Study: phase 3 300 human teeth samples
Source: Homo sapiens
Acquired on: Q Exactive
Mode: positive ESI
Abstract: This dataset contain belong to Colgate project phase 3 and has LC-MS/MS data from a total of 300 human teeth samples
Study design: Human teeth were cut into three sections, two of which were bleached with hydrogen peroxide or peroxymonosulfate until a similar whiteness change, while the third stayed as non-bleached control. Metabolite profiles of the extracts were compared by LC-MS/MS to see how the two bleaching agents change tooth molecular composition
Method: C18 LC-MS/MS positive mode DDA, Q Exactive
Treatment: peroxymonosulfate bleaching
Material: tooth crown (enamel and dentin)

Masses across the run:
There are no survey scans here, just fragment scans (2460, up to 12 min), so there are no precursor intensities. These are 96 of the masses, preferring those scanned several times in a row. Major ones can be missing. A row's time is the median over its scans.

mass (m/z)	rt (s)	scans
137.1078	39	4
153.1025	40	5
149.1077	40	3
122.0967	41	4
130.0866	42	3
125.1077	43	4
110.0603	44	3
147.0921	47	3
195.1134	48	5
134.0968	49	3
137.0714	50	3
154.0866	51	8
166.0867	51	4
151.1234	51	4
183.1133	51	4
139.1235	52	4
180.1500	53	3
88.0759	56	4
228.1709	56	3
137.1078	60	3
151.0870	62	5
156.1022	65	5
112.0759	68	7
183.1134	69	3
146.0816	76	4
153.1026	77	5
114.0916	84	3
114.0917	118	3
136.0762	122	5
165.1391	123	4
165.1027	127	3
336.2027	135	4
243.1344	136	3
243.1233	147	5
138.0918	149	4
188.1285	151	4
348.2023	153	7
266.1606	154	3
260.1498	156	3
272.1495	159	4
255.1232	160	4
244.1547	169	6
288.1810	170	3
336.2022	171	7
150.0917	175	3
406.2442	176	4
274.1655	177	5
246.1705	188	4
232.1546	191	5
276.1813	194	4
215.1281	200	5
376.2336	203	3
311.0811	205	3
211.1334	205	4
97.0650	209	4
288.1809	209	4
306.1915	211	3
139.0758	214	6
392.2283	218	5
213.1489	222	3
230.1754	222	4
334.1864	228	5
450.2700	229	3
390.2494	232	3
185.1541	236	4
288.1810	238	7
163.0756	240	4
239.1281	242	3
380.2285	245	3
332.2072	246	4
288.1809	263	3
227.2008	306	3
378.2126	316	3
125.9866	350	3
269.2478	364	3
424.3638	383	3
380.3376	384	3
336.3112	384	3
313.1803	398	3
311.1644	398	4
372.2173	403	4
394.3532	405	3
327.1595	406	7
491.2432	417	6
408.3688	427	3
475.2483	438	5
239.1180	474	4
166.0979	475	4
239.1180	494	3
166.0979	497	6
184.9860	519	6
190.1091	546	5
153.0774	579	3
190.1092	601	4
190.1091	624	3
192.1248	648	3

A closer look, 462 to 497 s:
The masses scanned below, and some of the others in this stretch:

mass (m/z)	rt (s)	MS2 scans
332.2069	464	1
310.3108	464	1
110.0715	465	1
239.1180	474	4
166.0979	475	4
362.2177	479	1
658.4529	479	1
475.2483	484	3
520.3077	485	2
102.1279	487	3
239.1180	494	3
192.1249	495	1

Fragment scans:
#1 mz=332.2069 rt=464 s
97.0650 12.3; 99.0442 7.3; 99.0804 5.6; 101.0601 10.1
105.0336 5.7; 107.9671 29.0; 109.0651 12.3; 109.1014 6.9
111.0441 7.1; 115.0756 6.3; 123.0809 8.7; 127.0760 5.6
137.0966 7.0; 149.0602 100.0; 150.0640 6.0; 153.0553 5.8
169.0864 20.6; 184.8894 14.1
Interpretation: Likely formula C16H26O6 ([M+NH4]+, ion C16H30NO6+). This scan alone may not settle the call.

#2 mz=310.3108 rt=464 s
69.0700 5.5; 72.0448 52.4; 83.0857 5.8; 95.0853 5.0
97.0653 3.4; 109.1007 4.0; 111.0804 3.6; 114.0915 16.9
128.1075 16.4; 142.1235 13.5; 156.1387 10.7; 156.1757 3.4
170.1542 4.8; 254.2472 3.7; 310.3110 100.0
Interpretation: Probably FA 18:1 amide of dimethylamine, C20H39NO, as [M+H]+.

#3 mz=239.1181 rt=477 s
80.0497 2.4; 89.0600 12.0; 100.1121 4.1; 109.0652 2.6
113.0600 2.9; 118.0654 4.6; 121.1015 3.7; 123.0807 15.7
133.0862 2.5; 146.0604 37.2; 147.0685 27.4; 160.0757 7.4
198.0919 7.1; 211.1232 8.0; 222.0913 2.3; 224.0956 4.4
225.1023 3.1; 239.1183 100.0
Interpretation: Mass differences fit CO to 211.1232. Likely formula C15H14N2O ([M+H]+, ion C15H15N2O+). This scan alone may not settle the call.
Candidates for C15H14N2O [M+H]+, with the chance of each: 1-methyl-3-(pyridin-4-ylmethyl)-3H-indol-2-one, CN1C(=O)C(Cc2ccncc2)c2ccccc21, p=9%; 1-methyl-3-(pyridin-3-ylmethyl)-3H-indol-2-one, CN1C(=O)C(Cc2cccnc2)c2ccccc21, p=3%; none of these, p=88%

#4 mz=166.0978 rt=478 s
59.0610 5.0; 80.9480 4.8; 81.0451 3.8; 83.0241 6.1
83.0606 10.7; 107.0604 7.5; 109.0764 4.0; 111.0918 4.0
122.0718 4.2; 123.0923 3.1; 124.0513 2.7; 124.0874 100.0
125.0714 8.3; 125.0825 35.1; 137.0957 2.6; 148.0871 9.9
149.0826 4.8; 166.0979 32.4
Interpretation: Mass differences fit C2H2O to 124.0874. Likely formula C8H11N3O ([M+H]+, ion C8H12N3O+).
Candidates for C8H11N3O [M+H]+, with the chance of each: N-(2,5-dimethylpyrimidin-4-yl)acetamide, CC(=O)Nc1nc(C)ncc1C (in silico), p=9%; CC(=O)Nc1cnc(C)nc1C (in silico), p=4%; CC(=O)Nc1nc(C)cnc1C (in silico), p=4%; none of these, p=83%

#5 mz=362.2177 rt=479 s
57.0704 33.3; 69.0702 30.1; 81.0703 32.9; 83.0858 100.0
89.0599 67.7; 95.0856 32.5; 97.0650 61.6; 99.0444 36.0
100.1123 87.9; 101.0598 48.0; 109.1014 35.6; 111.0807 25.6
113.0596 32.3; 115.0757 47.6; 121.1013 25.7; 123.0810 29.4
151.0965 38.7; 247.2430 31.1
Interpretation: Tentative composition C17H32NO7+.

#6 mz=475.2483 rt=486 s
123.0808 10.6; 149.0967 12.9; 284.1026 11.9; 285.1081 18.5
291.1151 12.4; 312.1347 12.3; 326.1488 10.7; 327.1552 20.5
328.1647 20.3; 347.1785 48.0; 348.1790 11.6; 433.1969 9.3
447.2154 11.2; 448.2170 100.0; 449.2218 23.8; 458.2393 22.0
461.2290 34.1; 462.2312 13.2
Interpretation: Small ions: 149.0967 C10H13O+.

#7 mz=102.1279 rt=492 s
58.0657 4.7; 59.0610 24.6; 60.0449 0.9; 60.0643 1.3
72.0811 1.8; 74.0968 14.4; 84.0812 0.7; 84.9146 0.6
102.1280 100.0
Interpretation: Mass differences fit C2H4 to 74.0968. Ion formula C6H16N+; adduct and structure open.

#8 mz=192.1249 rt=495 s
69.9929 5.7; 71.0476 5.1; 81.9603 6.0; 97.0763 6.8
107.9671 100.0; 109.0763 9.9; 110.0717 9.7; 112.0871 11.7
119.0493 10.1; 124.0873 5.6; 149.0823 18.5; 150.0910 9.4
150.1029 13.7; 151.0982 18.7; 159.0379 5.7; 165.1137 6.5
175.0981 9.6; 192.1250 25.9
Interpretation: Ion formula C9H14N5+; adduct and structure open.

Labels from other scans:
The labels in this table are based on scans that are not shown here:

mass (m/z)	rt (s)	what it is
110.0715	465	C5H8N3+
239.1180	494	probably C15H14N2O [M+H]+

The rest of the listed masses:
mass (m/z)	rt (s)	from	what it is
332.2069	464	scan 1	probably C16H26O6 [M+NH4]+
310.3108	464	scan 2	likely FA 18:1 amide of dimethylamine, C20H39NO [M+H]+, usually a lab contaminant
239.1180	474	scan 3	probably C15H14N2O [M+H]+
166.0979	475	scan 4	probably C8H11N3O [M+H]+
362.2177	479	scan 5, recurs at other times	tentatively C17H32NO7+ (perhaps background, or a peak's tail)
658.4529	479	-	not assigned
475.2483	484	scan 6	not assigned
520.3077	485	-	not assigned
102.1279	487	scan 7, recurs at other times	probably C6H16N+ (perhaps background, or a peak's tail)
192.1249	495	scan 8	probably C9H14N5+